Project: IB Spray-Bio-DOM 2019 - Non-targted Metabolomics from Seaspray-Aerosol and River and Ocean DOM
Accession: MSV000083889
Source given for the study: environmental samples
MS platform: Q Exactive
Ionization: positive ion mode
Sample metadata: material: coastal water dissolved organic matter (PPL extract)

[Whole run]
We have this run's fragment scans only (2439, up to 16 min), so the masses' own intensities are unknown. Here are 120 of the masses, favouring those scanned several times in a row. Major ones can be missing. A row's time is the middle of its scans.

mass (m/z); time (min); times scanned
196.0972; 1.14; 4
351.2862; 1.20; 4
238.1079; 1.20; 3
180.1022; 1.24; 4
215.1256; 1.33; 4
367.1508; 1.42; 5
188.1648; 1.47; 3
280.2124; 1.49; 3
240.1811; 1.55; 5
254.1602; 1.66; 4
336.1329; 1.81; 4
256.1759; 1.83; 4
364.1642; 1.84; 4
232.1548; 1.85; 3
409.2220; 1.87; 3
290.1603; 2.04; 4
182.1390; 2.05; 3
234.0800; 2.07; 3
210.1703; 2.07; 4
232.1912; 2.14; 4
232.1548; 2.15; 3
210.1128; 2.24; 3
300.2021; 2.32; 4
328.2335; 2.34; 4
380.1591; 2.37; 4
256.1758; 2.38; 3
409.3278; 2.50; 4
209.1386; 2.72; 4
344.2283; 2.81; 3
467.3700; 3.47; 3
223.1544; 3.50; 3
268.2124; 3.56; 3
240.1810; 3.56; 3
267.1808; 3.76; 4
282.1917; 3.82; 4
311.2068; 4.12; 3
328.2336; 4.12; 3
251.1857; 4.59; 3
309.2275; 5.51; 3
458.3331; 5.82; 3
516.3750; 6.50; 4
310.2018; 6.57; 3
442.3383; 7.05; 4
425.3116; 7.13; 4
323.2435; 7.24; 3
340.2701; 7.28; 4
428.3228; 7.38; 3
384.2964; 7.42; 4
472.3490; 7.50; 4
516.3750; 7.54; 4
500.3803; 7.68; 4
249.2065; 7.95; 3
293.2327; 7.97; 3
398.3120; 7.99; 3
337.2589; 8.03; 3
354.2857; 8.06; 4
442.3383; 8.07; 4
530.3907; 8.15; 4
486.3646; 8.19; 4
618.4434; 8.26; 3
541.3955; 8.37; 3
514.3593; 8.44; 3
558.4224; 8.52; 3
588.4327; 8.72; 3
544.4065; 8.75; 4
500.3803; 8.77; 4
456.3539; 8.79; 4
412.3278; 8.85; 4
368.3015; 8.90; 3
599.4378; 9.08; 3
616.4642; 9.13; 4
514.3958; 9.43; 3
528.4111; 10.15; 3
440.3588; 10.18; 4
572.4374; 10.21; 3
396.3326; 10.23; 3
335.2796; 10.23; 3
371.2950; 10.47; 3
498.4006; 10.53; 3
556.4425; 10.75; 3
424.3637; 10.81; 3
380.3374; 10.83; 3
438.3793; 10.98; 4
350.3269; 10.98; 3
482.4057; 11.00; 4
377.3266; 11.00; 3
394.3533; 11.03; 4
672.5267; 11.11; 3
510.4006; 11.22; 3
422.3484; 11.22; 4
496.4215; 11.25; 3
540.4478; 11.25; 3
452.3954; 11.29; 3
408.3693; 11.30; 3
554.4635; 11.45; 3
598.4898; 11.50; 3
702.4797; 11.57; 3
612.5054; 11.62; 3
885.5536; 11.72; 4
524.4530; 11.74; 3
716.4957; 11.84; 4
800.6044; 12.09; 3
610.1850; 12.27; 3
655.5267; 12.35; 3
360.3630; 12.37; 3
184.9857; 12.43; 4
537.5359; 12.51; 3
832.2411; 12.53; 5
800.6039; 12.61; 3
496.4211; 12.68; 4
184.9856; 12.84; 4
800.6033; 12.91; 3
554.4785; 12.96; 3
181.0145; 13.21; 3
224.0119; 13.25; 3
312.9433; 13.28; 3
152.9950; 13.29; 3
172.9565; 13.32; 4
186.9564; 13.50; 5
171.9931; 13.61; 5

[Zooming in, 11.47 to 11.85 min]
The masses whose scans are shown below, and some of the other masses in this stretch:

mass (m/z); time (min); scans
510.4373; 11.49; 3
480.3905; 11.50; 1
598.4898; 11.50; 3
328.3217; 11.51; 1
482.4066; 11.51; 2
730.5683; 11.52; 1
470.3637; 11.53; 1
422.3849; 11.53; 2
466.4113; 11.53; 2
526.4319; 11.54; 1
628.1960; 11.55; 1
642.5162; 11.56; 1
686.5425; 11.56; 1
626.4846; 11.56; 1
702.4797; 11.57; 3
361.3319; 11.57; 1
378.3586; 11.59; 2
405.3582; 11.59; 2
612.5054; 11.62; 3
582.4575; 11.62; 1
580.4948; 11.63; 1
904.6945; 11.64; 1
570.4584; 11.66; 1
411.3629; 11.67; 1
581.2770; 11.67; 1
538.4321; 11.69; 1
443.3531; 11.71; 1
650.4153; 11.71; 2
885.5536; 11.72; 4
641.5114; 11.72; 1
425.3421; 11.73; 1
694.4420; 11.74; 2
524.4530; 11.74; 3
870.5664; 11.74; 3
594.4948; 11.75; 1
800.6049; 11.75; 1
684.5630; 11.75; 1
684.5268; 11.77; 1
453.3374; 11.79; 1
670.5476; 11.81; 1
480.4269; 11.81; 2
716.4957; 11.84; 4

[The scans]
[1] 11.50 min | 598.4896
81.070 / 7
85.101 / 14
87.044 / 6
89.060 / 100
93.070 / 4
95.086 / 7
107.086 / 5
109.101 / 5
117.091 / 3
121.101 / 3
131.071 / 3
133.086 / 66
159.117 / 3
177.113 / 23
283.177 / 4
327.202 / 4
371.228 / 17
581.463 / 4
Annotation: Tentatively CCCCCCCCCCCCCCCOCCOCCOCCOCCOCCOCCOCCOCCO or a related isomer (C31H64O9, [M+NH4]+). Estimated probability 0.65. Likely class: Organooxygen compounds.
Peaks:
- m/z 81.070 C6H9+
- m/z 85.101 C6H13+
- m/z 87.044 C4H7O2+
- m/z 95.086 C7H11+
- m/z 107.086 C8H11+
- m/z 109.101 C8H13+
- m/z 371.228 C16H35O9+

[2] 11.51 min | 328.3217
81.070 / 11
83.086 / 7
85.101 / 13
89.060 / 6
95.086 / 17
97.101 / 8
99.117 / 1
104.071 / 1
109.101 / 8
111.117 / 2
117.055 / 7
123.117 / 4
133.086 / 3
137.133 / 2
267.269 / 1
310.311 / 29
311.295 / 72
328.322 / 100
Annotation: Likely NAE 18:0, CCCCCCCCCCCCCCCCCC(=O)NCCO or a close isomer (C20H41NO2, [M+H]+). Estimated probability 0.82. Likely class: Organonitrogen compounds.
Peaks:
- m/z 81.070 C6H9+
- m/z 83.086 C6H11+
- m/z 85.101 C6H13+
- m/z 95.086 C7H11+
- m/z 97.101 C7H13+
- m/z 109.101 C8H13+
- m/z 123.117 C9H15+
- m/z 310.311 C20H40NO+ loss of H2O
- m/z 311.295 C20H39O2+ loss of NH3
- m/z 328.322 C20H42NO2+ (precursor)

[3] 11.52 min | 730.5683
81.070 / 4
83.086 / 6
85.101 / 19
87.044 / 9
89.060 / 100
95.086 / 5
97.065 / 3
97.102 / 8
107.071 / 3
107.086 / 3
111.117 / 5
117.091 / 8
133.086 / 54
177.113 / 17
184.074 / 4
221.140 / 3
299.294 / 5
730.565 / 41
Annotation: Tentatively CCCCCCCCCCCCCCCOCCOCCOCCOCCOCCOCCOCCOCCOCCOCCOCCO or a related isomer (C37H76O12, [M+NH4]+). Estimated probability 0.52. Likely class: Organooxygen compounds.
Structure candidates for C37H76O12 [M+NH4]+, most likely first:
- CCCCCCCCCCCCCCCOCCOCCOCCOCCOCCOCCOCCOCCOCCOCCOCCO: 41%
- something else: 59%
Peaks:
- m/z 81.070 C6H9+
- m/z 83.086 C6H11+
- m/z 85.101 C6H13+
- m/z 87.044 C4H7O2+
- m/z 89.060 C4H9O2+
- m/z 95.086 C7H11+
- m/z 97.102 C7H13+
- m/z 111.117 C8H15+
- m/z 117.091 C6H13O2+
- m/z 133.086 C6H13O3+
- m/z 177.113 C8H17O4+
- m/z 299.294 C19H39O2+
- m/z 730.565 C37H80NO12+ (precursor)

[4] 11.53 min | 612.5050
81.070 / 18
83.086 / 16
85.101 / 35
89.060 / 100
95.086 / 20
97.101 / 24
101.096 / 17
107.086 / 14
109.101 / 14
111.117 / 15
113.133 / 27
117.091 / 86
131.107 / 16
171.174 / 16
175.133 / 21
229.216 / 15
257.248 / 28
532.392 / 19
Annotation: Likely formula C32H66O9 ([M+NH4]+, ion C32H70NO9+). Estimated probability 0.94. Likely class: Organooxygen compounds.
Structure candidates for C32H66O9 [M+NH4]+, most likely first:
- CCCCCCCCCCCCOCC(C)OCC(C)OCC(C)OCC(C)OCCOCCOCCOCCO: 5%
- CCCCCCCCCCCCCCCCOCCOCCOCCOCCOCCOCCOCCOCCO: 4%
- CCCCCCCCCCCOCC(C)OCC(C)OCC(C)OCC(C)OCC(C)OCCOCCOCCO (in silico): 3%
- something else: 88%
Peaks:
- m/z 81.070 C6H9+
- m/z 83.086 C6H11+
- m/z 85.101 C6H13+
- m/z 95.086 C7H11+
- m/z 97.101 C7H13+
- m/z 101.096 C6H13O+
- m/z 107.086 C8H11+
- m/z 109.101 C8H13+
- m/z 111.117 C8H15+
- m/z 113.133 C8H17+
- m/z 117.091 C6H13O2+
- m/z 131.107 C7H15O2+
- m/z 171.174 C11H23O+
- m/z 175.133 C9H19O3+
- m/z 229.216 C14H29O2+
- m/z 257.248 C16H33O2+

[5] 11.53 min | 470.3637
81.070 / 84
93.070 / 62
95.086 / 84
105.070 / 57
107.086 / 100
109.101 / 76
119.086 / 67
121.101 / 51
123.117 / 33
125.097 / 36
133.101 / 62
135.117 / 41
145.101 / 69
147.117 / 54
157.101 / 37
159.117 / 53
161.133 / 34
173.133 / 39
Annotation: Ion formula C30H48NO3+; adduct and structure open. Estimated probability 1.00.
Peaks:
- m/z 81.070 C6H9+
- m/z 93.070 C7H9+
- m/z 95.086 C7H11+
- m/z 105.070 C8H9+
- m/z 107.086 C8H11+
- m/z 109.101 C8H13+
- m/z 119.086 C9H11+
- m/z 121.101 C9H13+
- m/z 123.117 C9H15+
- m/z 125.097 C8H13O+
- m/z 133.101 C10H13+
- m/z 135.117 C10H15+
- m/z 145.101 C11H13+
- m/z 147.117 C11H15+
- m/z 157.101 C12H13+
- m/z 159.117 C12H15+
- m/z 161.133 C12H17+
- m/z 173.133 C13H17+

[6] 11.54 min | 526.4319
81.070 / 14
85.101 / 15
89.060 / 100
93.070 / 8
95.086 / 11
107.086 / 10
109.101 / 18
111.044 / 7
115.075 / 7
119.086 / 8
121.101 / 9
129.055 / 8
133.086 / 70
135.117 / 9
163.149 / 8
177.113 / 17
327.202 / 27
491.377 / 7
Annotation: Likely formula C27H56O8 ([M+NH4]+, ion C27H60NO8+). Estimated probability 0.92. Likely class: Organooxygen compounds. A better scan would help confirm this.
Structure candidates for C27H56O8 [M+NH4]+, most likely first:
- CCCCCCCCCCCCCOCCOCCOCCOCCOCCOCCOCCO: 17%
- CCCCCCCCCCCC(C)OCCOCCOCCOCCOCCOCCOCCO (in silico): 9%
- something else: 74%
Peaks:
- m/z 81.070 C6H9+
- m/z 85.101 C6H13+
- m/z 93.070 C7H9+
- m/z 95.086 C7H11+
- m/z 107.086 C8H11+
- m/z 109.101 C8H13+
- m/z 111.044 C6H7O2+
- m/z 115.075 C6H11O2+
- m/z 119.086 C9H11+
- m/z 121.101 C9H13+
- m/z 129.055 C6H9O3+
- m/z 135.117 C10H15+
- m/z 163.149 C12H19+
- m/z 327.202 C14H31O8+

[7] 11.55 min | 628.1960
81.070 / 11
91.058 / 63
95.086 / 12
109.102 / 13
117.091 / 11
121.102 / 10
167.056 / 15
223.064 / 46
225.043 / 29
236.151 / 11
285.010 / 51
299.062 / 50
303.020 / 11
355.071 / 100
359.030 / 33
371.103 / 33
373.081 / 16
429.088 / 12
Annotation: Reads as siloxane background ion. Estimated probability 0.95.

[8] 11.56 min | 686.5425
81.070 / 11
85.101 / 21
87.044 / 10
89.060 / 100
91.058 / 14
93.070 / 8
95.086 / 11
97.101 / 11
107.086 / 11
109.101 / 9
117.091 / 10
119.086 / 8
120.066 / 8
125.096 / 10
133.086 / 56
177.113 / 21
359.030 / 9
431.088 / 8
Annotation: Likely formula C35H72O11 ([M+NH4]+, ion C35H76NO11+). A better scan would help confirm this. Estimated probability 0.86.
Structure candidates for C35H72O11 [M+NH4]+, most likely first:
- CCCCCCCCCCCCCCCOCCOCCOCCOCCOCCOCCOCCOCCOCCOCCO: 27%
- CCCCCCCCCCCCCC(C)OCCOCCOCCOCCOCCOCCOCCOCCOCCOCCO (in silico): 3%
- something else: 70%
Peaks:
- m/z 81.070 C6H9+
- m/z 85.101 C6H13+
- m/z 87.044 C4H7O2+
- m/z 89.060 C4H9O2+
- m/z 93.070 C7H9+
- m/z 95.086 C7H11+
- m/z 97.101 C7H13+
- m/z 107.086 C8H11+
- m/z 109.101 C8H13+
- m/z 117.091 C6H13O2+
- m/z 119.086 C9H11+
- m/z 125.096 C8H13O+
- m/z 133.086 C6H13O3+
- m/z 177.113 C8H17O4+

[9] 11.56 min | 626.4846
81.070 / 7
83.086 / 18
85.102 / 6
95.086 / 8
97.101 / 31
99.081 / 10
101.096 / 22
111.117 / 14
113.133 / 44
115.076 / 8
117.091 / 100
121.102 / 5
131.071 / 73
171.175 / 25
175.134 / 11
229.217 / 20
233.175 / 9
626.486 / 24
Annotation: Likely formula C32H64O10 ([M+NH4]+, ion C32H68NO10+). Estimated probability 0.82.
Peaks:
- m/z 81.070 C6H9+
- m/z 83.086 C6H11+
- m/z 85.102 C6H13+
- m/z 95.086 C7H11+
- m/z 97.101 C7H13+
- m/z 99.081 C6H11O+
- m/z 101.096 C6H13O+
- m/z 111.117 C8H15+
- m/z 113.133 C8H17+
- m/z 115.076 C6H11O2+
- m/z 117.091 C6H13O2+
- m/z 121.102 C9H13+
- m/z 131.071 C6H11O3+
- m/z 171.175 C11H23O+
- m/z 175.134 C9H19O3+
- m/z 229.217 C14H29O2+
- m/z 233.175 C12H25O4+
- m/z 626.486 C32H68NO10+ (precursor)

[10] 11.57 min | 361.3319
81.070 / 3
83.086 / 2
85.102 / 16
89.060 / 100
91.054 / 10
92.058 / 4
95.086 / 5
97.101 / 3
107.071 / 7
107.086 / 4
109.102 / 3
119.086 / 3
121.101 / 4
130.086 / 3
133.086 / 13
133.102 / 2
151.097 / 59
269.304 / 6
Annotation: Likely 2-[2-(2-pentadecoxyethoxy)ethoxy]ethanol, CCCCCCCCCCCCCCCOCCOCCOCCO or a close isomer (C21H44O4, [M+H]+). Estimated probability 0.72.
Peaks:
- m/z 85.102 C6H13+
- m/z 91.054 C7H7+
- m/z 95.086 C7H11+
- m/z 107.071 C4H11O3+
- m/z 151.097 C6H15O4+

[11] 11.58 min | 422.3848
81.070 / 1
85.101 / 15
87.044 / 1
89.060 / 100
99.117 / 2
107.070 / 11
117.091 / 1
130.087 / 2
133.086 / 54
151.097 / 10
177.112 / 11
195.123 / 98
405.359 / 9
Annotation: Tentatively 2-[2-[2-(2-pentadecoxyethoxy)ethoxy]ethoxy]ethanol, CCCCCCCCCCCCCCCOCCOCCOCCOCCO or a related isomer (C23H48O5, [M+NH4]+). Estimated probability 0.51.
Peaks:
- m/z 85.101 C6H13+
- m/z 107.070 C4H11O3+
- m/z 151.097 C6H15O4+
- m/z 195.123 C8H19O5+
- m/z 405.359 C23H49O5+ loss of NH3

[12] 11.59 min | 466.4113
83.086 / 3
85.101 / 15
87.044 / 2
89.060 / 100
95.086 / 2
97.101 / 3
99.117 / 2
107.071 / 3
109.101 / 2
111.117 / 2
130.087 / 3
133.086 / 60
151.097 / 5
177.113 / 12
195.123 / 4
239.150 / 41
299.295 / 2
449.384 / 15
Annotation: Tentatively CCCCCCCCCCCCCCCOCCOCCOCCOCCOCCO or a related isomer (C25H52O6, [M+NH4]+). Estimated probability 0.54. Likely class: Organooxygen compounds.
Peaks:
- m/z 85.101 C6H13+
- m/z 151.097 C6H15O4+
- m/z 195.123 C8H19O5+
- m/z 239.150 C10H23O6+
- m/z 449.384 C25H53O6+ loss of NH3

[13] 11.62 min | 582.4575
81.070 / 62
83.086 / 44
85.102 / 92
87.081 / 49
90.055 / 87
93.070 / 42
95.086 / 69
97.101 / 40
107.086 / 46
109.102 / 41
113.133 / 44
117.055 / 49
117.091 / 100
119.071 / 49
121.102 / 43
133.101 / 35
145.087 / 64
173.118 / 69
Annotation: Tentative composition C30H64NO9+. A better scan would help confirm this. Estimated probability 0.58.
Peaks:
- m/z 81.070 C6H9+
- m/z 83.086 C6H11+
- m/z 85.102 C6H13+
- m/z 87.081 C5H11O+
- m/z 93.070 C7H9+
- m/z 95.086 C7H11+
- m/z 97.101 C7H13+
- m/z 107.086 C8H11+
- m/z 109.102 C8H13+
- m/z 113.133 C8H17+
- m/z 117.055 C5H9O3+
- m/z 117.091 C6H13O2+
- m/z 119.071 C5H11O3+
- m/z 121.102 C9H13+
- m/z 133.101 C10H13+
- m/z 145.087 C7H13O3+
- m/z 173.118 C9H17O3+

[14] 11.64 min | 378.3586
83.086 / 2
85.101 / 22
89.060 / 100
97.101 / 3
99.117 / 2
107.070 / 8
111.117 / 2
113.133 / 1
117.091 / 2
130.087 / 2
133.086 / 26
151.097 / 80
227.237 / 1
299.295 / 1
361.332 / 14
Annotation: Appears at about the same time as scan 10, and together they fit one molecule, C21H44O4, as [M+H]+ there and [M+NH4]+ here. Tentatively 2-[2-(2-pentadecoxyethoxy)ethoxy]ethanol, CCCCCCCCCCCCCCCOCCOCCOCCO or a related isomer (C21H44O4, [M+NH4]+). Estimated probability 0.66. Likely class: Organooxygen compounds.
Peaks:
- m/z 85.101 C6H13+
- m/z 107.070 C4H11O3+
- m/z 151.097 C6H15O4+
- m/z 361.332 C21H45O4+ loss of NH3

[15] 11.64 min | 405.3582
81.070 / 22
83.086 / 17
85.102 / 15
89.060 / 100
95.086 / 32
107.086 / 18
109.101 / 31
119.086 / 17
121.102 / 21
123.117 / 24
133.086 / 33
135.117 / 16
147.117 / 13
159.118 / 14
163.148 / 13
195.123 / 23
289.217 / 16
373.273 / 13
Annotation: Elutes with scan 11, and together they fit one molecule, C23H48O5, as [M+NH4]+ there and [M+H]+ here. Tentatively 2-[2-[2-(2-pentadecoxyethoxy)ethoxy]ethoxy]ethanol, CCCCCCCCCCCCCCCOCCOCCOCCOCCO or a related isomer (C23H48O5, [M+H]+). A better scan would help confirm this. Estimated probability 0.63.
Peaks:
- m/z 81.070 C6H9+
- m/z 83.086 C6H11+
- m/z 85.102 C6H13+
- m/z 95.086 C7H11+
- m/z 107.086 C8H11+
- m/z 109.101 C8H13+
- m/z 119.086 C9H11+
- m/z 121.102 C9H13+
- m/z 123.117 C9H15+
- m/z 135.117 C10H15+
- m/z 147.117 C11H15+
- m/z 159.118 C12H15+
- m/z 163.148 C12H19+
- m/z 195.123 C8H19O5+

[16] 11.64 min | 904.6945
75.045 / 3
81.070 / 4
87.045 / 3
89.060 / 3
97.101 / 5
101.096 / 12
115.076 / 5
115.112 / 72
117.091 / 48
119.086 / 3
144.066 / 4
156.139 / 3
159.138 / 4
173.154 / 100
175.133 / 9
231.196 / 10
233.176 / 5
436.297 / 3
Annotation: Tentative composition C46H98NO15+. Estimated probability 0.66.
Structure candidates for C46H94O15 [M+NH4]+, most likely first:
- CCCCOCC(C)OCC(C)OCC(C)OCC(C)OCC(C)OCC(C)OCC(C)OCC(C)OCC(C)OCC(C)OCC(C)OCC(C)OCC(C)OCC(C)O: 43%
- CCCCOC(C)COC(C)COC(C)COC(C)COC(C)COC(C)COC(C)COC(C)COC(C)COC(C)COC(C)COC(C)COC(C)COC(C)CO: 9%
- something else: 48%
Peaks:
- m/z 97.101 C7H13+
- m/z 101.096 C6H13O+
- m/z 115.076 C6H11O2+
- m/z 115.112 C7H15O+
- m/z 117.091 C6H13O2+
- m/z 159.138 C9H19O2+
- m/z 173.154 C10H21O2+
- m/z 175.133 C9H19O3+
- m/z 231.196 C13H27O3+
- m/z 233.176 C12H25O4+

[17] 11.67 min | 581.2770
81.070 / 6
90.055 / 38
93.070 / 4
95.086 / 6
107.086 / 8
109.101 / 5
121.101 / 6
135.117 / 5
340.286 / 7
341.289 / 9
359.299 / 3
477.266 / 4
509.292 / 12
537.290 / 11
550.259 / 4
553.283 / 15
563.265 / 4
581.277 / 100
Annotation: Likely formula C34H36N4O5 ([M+H]+, ion C34H37N4O5+). A better scan would help confirm this. Estimated probability 0.73.
Structure candidates for C34H36N4O5 [M+H]+, most likely first:
- C=CC1=C(C)c2cc3nc(c4c5[nH]c(cc6[nH]c(cc1n2)C(C)C6CC)c(C)c5C(=O)OC4=O)C(CCC(=O)OC)C3C: 20%
- something else: 80%
Peaks:
- m/z 81.070 C6H9+
- m/z 90.055 C3H8NO2+
- m/z 93.070 C7H9+
- m/z 95.086 C7H11+
- m/z 107.086 C8H11+
- m/z 109.101 C8H13+
- m/z 121.101 C9H13+
- m/z 135.117 C10H15+
- m/z 477.266 C31H33N4O+
- m/z 509.292 C32H37N4O2+ loss of C2O3
- m/z 550.259 C33H34N4O4+•
- m/z 553.283 C33H37N4O4+ loss of CO
- m/z 563.265 C34H35N4O4+ loss of H2O
- m/z 581.277 C34H37N4O5+ (precursor)

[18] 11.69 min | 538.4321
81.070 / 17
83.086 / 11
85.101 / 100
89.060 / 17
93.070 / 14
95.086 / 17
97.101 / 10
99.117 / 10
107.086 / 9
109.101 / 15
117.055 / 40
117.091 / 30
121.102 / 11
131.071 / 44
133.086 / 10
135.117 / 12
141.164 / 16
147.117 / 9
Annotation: Tentatively CCCCCCCCCCCCCCCOCCOCCOCCOCCOCCOCC(=O)OC or a related isomer (C28H56O8, [M+NH4]+). Estimated probability 0.51. Likely class: Carboxylic acids and derivatives.
Structure candidates for C28H56O8 [M+NH4]+, most likely first:
- CCCCCCCCCCCCCCCOCCOCCOCCOCCOCCOCC(=O)OC: 39%
- something else: 61%
Peaks:
- m/z 81.070 C6H9+
- m/z 83.086 C6H11+
- m/z 85.101 C6H13+
- m/z 93.070 C7H9+
- m/z 95.086 C7H11+
- m/z 97.101 C7H13+
- m/z 99.117 C7H15+
- m/z 107.086 C8H11+
- m/z 109.101 C8H13+
- m/z 117.055 C5H9O3+
- m/z 117.091 C6H13O2+
- m/z 121.102 C9H13+
- m/z 131.071 C6H11O3+
- m/z 135.117 C10H15+
- m/z 141.164 C10H21+
- m/z 147.117 C11H15+

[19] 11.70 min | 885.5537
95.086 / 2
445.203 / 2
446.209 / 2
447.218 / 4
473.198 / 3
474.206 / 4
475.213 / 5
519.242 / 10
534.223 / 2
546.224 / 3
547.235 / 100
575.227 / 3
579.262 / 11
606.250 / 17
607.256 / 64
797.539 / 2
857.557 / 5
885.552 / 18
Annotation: Likely formula C55H72N4O6 ([M+H]+, ion C55H73N4O6+). Estimated probability 0.83. Likely class: Tetrapyrroles and derivatives.
Structure candidates for C55H72N4O6 [M+H]+, most likely first:
- Pheophytin-b, C=Cc1c(C)c2cc3nc(c4c5[nH]c(cc6nc(cc1[nH]2)C(C=O)=C6CC)c(C)c5C(=O)C4C(=O)OC)C(CCC(=O)OCC=C(C)CCCC(C)CCCC(C)CCCC(C)C)C3C: 56%
- something else: 44%
Peaks:
- m/z 547.235 C33H31N4O4+
- m/z 579.262 C34H35N4O5+
- m/z 606.250 C35H34N4O6+•
- m/z 607.256 C35H35N4O6+
- m/z 857.557 C54H73N4O5+ loss of CO
- m/z 885.552 C55H73N4O6+ (precursor)

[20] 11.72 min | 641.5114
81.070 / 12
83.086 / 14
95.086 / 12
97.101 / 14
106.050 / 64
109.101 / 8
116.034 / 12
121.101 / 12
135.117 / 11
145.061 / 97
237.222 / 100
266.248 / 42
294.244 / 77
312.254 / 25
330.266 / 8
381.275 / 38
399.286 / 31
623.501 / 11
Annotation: Likely formula C36H68N2O7 ([M+H]+, ion C36H69N2O7+). Estimated probability 0.98. Likely class: Carboxylic acids and derivatives.
Structure candidates for C36H68N2O7 [M+H]+, most likely first:
- CC(C)CCCCCCCCCCCC(=O)OC(CCCCCCCCCCC(C)C)CC(=O)NCC(=O)NC(CO)C(=O)O: 10%
- Topostin D (D640), CCCCCCCCCCCCCC(CC(=O)NCC(=O)NC(CO)C(=O)O)OC(=O)CCCCCCCCCCCC(C)C: 8%
- something else: 82%
Peaks:
- m/z 81.070 C6H9+
- m/z 83.086 C6H11+
- m/z 95.086 C7H11+
- m/z 97.101 C7H13+
- m/z 106.050 C3H8NO3+
- m/z 109.101 C8H13+
- m/z 116.034 C4H6NO3+
- m/z 121.101 C9H13+
- m/z 135.117 C10H15+
- m/z 145.061 C5H9N2O3+
- m/z 237.222 C16H29O+
- m/z 266.248 C17H32NO+
- m/z 294.244 C18H32NO2+
- m/z 312.254 C18H34NO3+
- m/z 381.275 C21H37N2O4+
- m/z 399.286 C21H39N2O5+
- m/z 623.501 C36H67N2O6+ loss of H2O

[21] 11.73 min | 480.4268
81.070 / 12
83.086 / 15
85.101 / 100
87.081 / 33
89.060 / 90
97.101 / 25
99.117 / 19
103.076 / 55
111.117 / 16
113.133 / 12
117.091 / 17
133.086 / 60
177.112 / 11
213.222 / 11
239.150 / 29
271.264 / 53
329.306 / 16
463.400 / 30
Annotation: Tentatively 2-[2-[2-[2-(2-hexadecoxyethoxy)ethoxy]ethoxy]ethoxy]ethanol, CCCCCCCCCCCCCCCCOCCOCCOCCOCCOCCO or a related isomer (C26H54O6, [M+NH4]+). Estimated probability 0.52. Likely class: Organooxygen compounds.
Structure candidates for C26H54O6 [M+NH4]+, most likely first:
- 2-[2-[2-[2-(2-hexadecoxyethoxy)ethoxy]ethoxy]ethoxy]ethanol, CCCCCCCCCCCCCCCCOCCOCCOCCOCCOCCO: 34%
- something else: 66%
Peaks:
- m/z 81.070 C6H9+
- m/z 83.086 C6H11+
- m/z 85.101 C6H13+
- m/z 87.081 C5H11O+
- m/z 97.101 C7H13+
- m/z 99.117 C7H15+
- m/z 103.076 C5H11O2+
- m/z 111.117 C8H15+
- m/z 113.133 C8H17+
- m/z 117.091 C6H13O2+
- m/z 213.222 C14H29O+
- m/z 239.150 C10H23O6+
- m/z 463.400 C26H55O6+ loss of NH3

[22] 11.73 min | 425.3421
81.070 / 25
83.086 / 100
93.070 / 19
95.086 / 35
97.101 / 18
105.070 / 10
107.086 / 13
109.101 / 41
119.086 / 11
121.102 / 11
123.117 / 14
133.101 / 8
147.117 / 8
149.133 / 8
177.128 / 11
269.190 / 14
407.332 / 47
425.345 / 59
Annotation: Ion formula C29H45O2+; adduct and structure open. Estimated probability 1.00. Likely class: Steroids and steroid derivatives.
Peaks:
- m/z 81.070 C6H9+
- m/z 83.086 C6H11+
- m/z 93.070 C7H9+
- m/z 95.086 C7H11+
- m/z 97.101 C7H13+
- m/z 105.070 C8H9+
- m/z 107.086 C8H11+
- m/z 109.101 C8H13+
- m/z 119.086 C9H11+
- m/z 121.102 C9H13+
- m/z 123.117 C9H15+
- m/z 133.101 C10H13+
- m/z 147.117 C11H15+
- m/z 149.133 C11H17+
- m/z 177.128 C12H17O+
- m/z 269.190 C19H25O+
- m/z 407.332 C29H43O+ loss of H2O
- m/z 425.345 C29H45O2+ (precursor)

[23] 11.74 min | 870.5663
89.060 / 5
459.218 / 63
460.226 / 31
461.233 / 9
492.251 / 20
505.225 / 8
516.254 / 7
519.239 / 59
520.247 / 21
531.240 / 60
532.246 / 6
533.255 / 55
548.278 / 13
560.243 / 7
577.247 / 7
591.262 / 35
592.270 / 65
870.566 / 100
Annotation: Fragments with one fitting formula: 89.060 C4H9O2+. Formula: undetermined. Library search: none.

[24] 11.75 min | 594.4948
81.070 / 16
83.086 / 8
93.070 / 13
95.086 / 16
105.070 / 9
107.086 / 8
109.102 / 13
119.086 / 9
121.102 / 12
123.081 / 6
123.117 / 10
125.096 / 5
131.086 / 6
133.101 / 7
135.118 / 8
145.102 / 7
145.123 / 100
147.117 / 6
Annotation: Tentative composition C32H68NO8+. This ion alone may not settle the call. Estimated probability 0.74.
Peaks:
- m/z 81.070 C6H9+
- m/z 83.086 C6H11+
- m/z 93.070 C7H9+
- m/z 95.086 C7H11+
- m/z 105.070 C8H9+
- m/z 107.086 C8H11+
- m/z 109.102 C8H13+
- m/z 119.086 C9H11+
- m/z 121.102 C9H13+
- m/z 123.081 C8H11O+
- m/z 123.117 C9H15+
- m/z 125.096 C8H13O+
- m/z 131.086 C10H11+
- m/z 133.101 C10H13+
- m/z 135.118 C10H15+
- m/z 145.102 C11H13+
- m/z 145.123 C8H17O2+
- m/z 147.117 C11H15+

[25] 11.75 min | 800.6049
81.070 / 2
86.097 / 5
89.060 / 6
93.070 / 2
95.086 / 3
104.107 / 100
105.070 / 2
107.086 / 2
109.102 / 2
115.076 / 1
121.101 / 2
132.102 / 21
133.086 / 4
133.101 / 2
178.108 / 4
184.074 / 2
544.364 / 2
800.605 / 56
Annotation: Tentative composition C48H82NO8+.
Peaks:
- m/z 86.097 C5H12N+
- m/z 104.107 C5H14NO+
- m/z 132.102 C6H14NO2+
- m/z 800.605 C48H82NO8+ (precursor)

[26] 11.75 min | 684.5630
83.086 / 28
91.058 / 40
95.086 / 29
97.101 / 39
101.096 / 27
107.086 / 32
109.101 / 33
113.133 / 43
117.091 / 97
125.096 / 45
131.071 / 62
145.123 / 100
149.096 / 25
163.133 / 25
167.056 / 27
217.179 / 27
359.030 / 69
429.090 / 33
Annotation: Fragments with one fitting formula: 163.133 C8H19O3+, 149.096 C10H13O+, 145.123 C8H17O2+, 131.071 C6H11O3+, 125.096 C8H13O+, 117.091 C6H13O2+, 113.133 C8H17+, 109.101 C8H13+, 107.086 C8H11+, 101.096 C6H13O+, 97.101 C7H13+, 95.086 C7H11+, 83.086 C6H11+. Formula: undetermined. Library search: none.

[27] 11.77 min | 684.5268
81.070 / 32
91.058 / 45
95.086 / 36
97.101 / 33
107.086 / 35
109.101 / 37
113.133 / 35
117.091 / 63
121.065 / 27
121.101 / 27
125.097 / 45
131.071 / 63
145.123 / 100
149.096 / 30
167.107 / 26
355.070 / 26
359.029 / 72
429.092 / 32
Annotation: Tentative composition C35H74NO11+. This spectrum alone may not be enough to confirm it. Estimated probability 0.53.
Structure candidates for C35H70O11 [M+NH4]+, most likely first:
- C=CCOCCOCCOCCOCCOCCOCCOCCOCCOCCOCCOCCCCCCCCCCCC: 20%
- something else: 80%
Peaks:
- m/z 81.070 C6H9+
- m/z 95.086 C7H11+
- m/z 97.101 C7H13+
- m/z 107.086 C8H11+
- m/z 109.101 C8H13+
- m/z 113.133 C8H17+
- m/z 117.091 C6H13O2+
- m/z 121.065 C8H9O+
- m/z 121.101 C9H13+
- m/z 125.097 C8H13O+
- m/z 131.071 C6H11O3+
- m/z 145.123 C8H17O2+
- m/z 149.096 C10H13O+
- m/z 167.107 C10H15O2+

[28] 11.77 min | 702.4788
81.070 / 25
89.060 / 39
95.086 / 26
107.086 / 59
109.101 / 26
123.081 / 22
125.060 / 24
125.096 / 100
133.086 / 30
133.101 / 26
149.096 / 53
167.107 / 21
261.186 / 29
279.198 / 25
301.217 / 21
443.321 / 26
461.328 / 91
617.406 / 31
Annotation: Tentatively CCC1(C2OC(C3OC(O)(CO)C(C)CC3C)CC2C)CCC(C2(C)CCC3(CC(OC)C(C)C(C(C)C(OC)C(C)C(=O)O)O3)O2)O1 or a related isomer (C37H64O11, [M+NH4]+). Estimated probability 0.52. Likely class: Fatty Acyls.
Peaks:
- m/z 81.070 C6H9+
- m/z 95.086 C7H11+
- m/z 107.086 C8H11+
- m/z 109.101 C8H13+
- m/z 123.081 C8H11O+
- m/z 125.060 C7H9O2+
- m/z 125.096 C8H13O+
- m/z 133.101 C10H13+
- m/z 149.096 C10H13O+
- m/z 167.107 C10H15O2+
- m/z 261.186 C17H25O2+
- m/z 301.217 C20H29O2+
- m/z 617.406 C36H57O8+

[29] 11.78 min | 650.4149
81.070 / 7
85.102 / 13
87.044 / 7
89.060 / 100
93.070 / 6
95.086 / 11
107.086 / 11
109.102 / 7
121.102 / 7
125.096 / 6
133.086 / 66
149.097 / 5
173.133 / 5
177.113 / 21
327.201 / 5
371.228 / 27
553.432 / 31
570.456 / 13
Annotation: Tentatively CCCCCCCCCCCCCOCCOCCOCCOCCOCCOCCOCCOCCOS(=O)(=O)O or a related isomer (C29H60O12S, [M+NH4]+). Estimated probability 0.51.
Structure candidates for C29H60O12S [M+NH4]+, most likely first:
- CCCCCCCCCCCCCOCCOCCOCCOCCOCCOCCOCCOCCOS(=O)(=O)O: 40%
- something else: 60%
Peaks:
- m/z 81.070 C6H9+
- m/z 85.102 C6H13+
- m/z 87.044 C4H7O2+
- m/z 89.060 C4H9O2+
- m/z 93.070 C7H9+
- m/z 95.086 C7H11+
- m/z 107.086 C8H11+
- m/z 109.102 C8H13+
- m/z 121.102 C9H13+
- m/z 125.096 C8H13O+
- m/z 133.086 C6H13O3+
- m/z 149.097 C10H13O+
- m/z 173.133 C13H17+
- m/z 177.113 C8H17O4+
- m/z 327.201 C14H31O8+
- m/z 371.228 C16H35O9+
- m/z 553.432 C29H61O9+ loss of H3NO3S

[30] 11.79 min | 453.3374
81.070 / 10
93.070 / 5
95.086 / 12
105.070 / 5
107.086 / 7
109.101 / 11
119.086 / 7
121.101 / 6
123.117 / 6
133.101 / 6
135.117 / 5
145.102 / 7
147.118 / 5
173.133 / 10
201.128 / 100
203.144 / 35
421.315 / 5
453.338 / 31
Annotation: Ion formula C30H45O3+; adduct and structure open. Estimated probability 1.00.
Peaks:
- m/z 81.070 C6H9+
- m/z 93.070 C7H9+
- m/z 95.086 C7H11+
- m/z 105.070 C8H9+
- m/z 107.086 C8H11+
- m/z 109.101 C8H13+
- m/z 119.086 C9H11+
- m/z 121.101 C9H13+
- m/z 123.117 C9H15+
- m/z 133.101 C10H13+
- m/z 135.117 C10H15+
- m/z 145.102 C11H13+
- m/z 147.118 C11H15+
- m/z 173.133 C13H17+
- m/z 201.128 C14H17O+
- m/z 203.144 C14H19O+
- m/z 453.338 C30H45O3+ (precursor)

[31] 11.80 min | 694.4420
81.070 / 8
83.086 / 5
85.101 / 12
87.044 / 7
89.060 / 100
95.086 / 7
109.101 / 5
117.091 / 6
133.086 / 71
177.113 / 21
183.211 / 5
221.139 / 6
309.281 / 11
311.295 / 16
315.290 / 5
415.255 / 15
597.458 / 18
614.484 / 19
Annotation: Likely formula C31H64O13S ([M+NH4]+, ion C31H68NO13S+). Estimated probability 0.75.
Structure candidates for C31H64O13S [M+NH4]+, most likely first:
- CCCCCCCCCCCCCOCCOCCOCCOCCOCCOCCOCCOCCOCCOS(=O)(=O)O: 35%
- something else: 65%
Peaks:
- m/z 81.070 C6H9+
- m/z 83.086 C6H11+
- m/z 85.101 C6H13+
- m/z 87.044 C4H7O2+
- m/z 89.060 C4H9O2+
- m/z 95.086 C7H11+
- m/z 109.101 C8H13+
- m/z 117.091 C6H13O2+
- m/z 133.086 C6H13O3+
- m/z 177.113 C8H17O4+
- m/z 183.211 C13H27+
- m/z 221.139 C10H21O5+
- m/z 311.295 C20H39O2+
- m/z 315.290 C19H39O3+
- m/z 415.255 C18H39O10+
- m/z 597.458 C31H65O10+ loss of H3NO3S

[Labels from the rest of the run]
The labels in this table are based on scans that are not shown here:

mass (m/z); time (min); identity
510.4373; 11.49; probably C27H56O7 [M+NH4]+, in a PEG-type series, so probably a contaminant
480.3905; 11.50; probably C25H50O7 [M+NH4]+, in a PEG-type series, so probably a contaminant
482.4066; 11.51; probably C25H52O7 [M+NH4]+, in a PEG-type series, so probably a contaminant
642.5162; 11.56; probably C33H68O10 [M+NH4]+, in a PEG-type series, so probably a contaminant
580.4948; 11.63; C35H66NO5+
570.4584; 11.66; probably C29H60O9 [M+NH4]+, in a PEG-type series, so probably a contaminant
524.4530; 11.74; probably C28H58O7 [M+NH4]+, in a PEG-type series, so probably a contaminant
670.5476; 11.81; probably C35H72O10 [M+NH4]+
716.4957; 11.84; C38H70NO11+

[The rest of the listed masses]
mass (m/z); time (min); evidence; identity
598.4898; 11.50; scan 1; tentatively CCCCCCCCCCCCCCCOCCOCCOCCOCCOCCOCCOCCOCCO or an isomer, C31H64O9 [M+NH4]+, usually a lab contaminant
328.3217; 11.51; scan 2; likely NAE 18:0 or an isomer, C20H41NO2 [M+H]+
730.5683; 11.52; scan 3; tentatively CCCCCCCCCCCCCCCOCCOCCOCCOCCOCCOCCOCCOCCOCCOCCOCCO or an isomer, C37H76O12 [M+NH4]+, usually a lab contaminant
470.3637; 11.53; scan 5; C30H48NO3+
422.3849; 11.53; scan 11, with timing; probably [M+NH4]+ of the molecule that gives 405.3582 (C23H48O5), usually a lab contaminant
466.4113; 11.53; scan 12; tentatively CCCCCCCCCCCCCCCOCCOCCOCCOCCOCCO or an isomer, C25H52O6 [M+NH4]+, usually a lab contaminant
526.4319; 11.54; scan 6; probably C27H56O8 [M+NH4]+, in a PEG-type series, so probably a contaminant
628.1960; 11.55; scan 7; probably a siloxane background ion
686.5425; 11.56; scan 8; probably C35H72O11 [M+NH4]+, in a PEG-type series, so probably a contaminant
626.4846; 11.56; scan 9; probably C32H64O10 [M+NH4]+
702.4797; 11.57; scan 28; tentatively CCC1(C2OC(C3OC(O)(CO)C(C)CC3C)CC2C)CCC(C2(C)CCC3(CC(OC)C(C)C(C(C)C(OC)C(C)C(=O)O)O3)O2)O1 or an isomer, C37H64O11 [M+NH4]+
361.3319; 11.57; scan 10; likely 2-[2-(2-pentadecoxyethoxy)ethoxy]ethanol or an isomer, C21H44O4 [M+H]+, usually a lab contaminant
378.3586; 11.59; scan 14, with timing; probably [M+NH4]+ of the molecule that gives 361.3319 (likely 2-[2-(2-pentadecoxyethoxy)ethoxy]ethanol or an isomer), usually a lab contaminant
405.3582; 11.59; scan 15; tentatively 2-[2-[2-(2-pentadecoxyethoxy)ethoxy]ethoxy]ethanol or an isomer, C23H48O5 [M+H]+, usually a lab contaminant
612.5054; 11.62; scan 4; probably C32H66O9 [M+NH4]+, in a PEG-type series, so probably a contaminant
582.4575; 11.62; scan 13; tentatively C30H64NO9+
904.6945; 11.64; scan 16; tentatively C46H98NO15+
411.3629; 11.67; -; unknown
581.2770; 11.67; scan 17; probably C34H36N4O5 [M+H]+
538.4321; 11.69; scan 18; tentatively CCCCCCCCCCCCCCCOCCOCCOCCOCCOCCOCC(=O)OC or an isomer, C28H56O8 [M+NH4]+, usually a lab contaminant
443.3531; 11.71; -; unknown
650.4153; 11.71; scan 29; tentatively CCCCCCCCCCCCCOCCOCCOCCOCCOCCOCCOCCOCCOS(=O)(=O)O or an isomer, C29H60O12S [M+NH4]+, usually a lab contaminant
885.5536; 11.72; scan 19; probably C55H72N4O6 [M+H]+
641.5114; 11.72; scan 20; probably C36H68N2O7 [M+H]+
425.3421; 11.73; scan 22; C29H45O2+
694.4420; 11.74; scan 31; probably C31H64O13S [M+NH4]+
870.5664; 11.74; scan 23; unknown
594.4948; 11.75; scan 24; tentatively C32H68NO8+
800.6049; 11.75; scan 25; tentatively C48H82NO8+
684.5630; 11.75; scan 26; unknown
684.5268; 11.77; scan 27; tentatively C35H74NO11+
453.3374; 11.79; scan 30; C30H45O3+
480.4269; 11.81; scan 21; tentatively 2-[2-[2-[2-(2-hexadecoxyethoxy)ethoxy]ethoxy]ethoxy]ethanol or an isomer, C26H54O6 [M+NH4]+, usually a lab contaminant

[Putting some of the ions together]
- At 11.57 min, 2 masses probably come from one molecule, likely 2-[2-(2-pentadecoxyethoxy)ethoxy]ethanol or an isomer (C21H44O4), usually a lab contaminant: 361.3319 [M+H]+ and 378.3586 [M+NH4]+.
- At 11.59 min, 2 masses probably come from one molecule, tentatively 2-[2-[2-(2-pentadecoxyethoxy)ethoxy]ethoxy]ethanol or an isomer (C23H48O5), usually a lab contaminant: 405.3582 [M+H]+ and 422.3849 [M+NH4]+.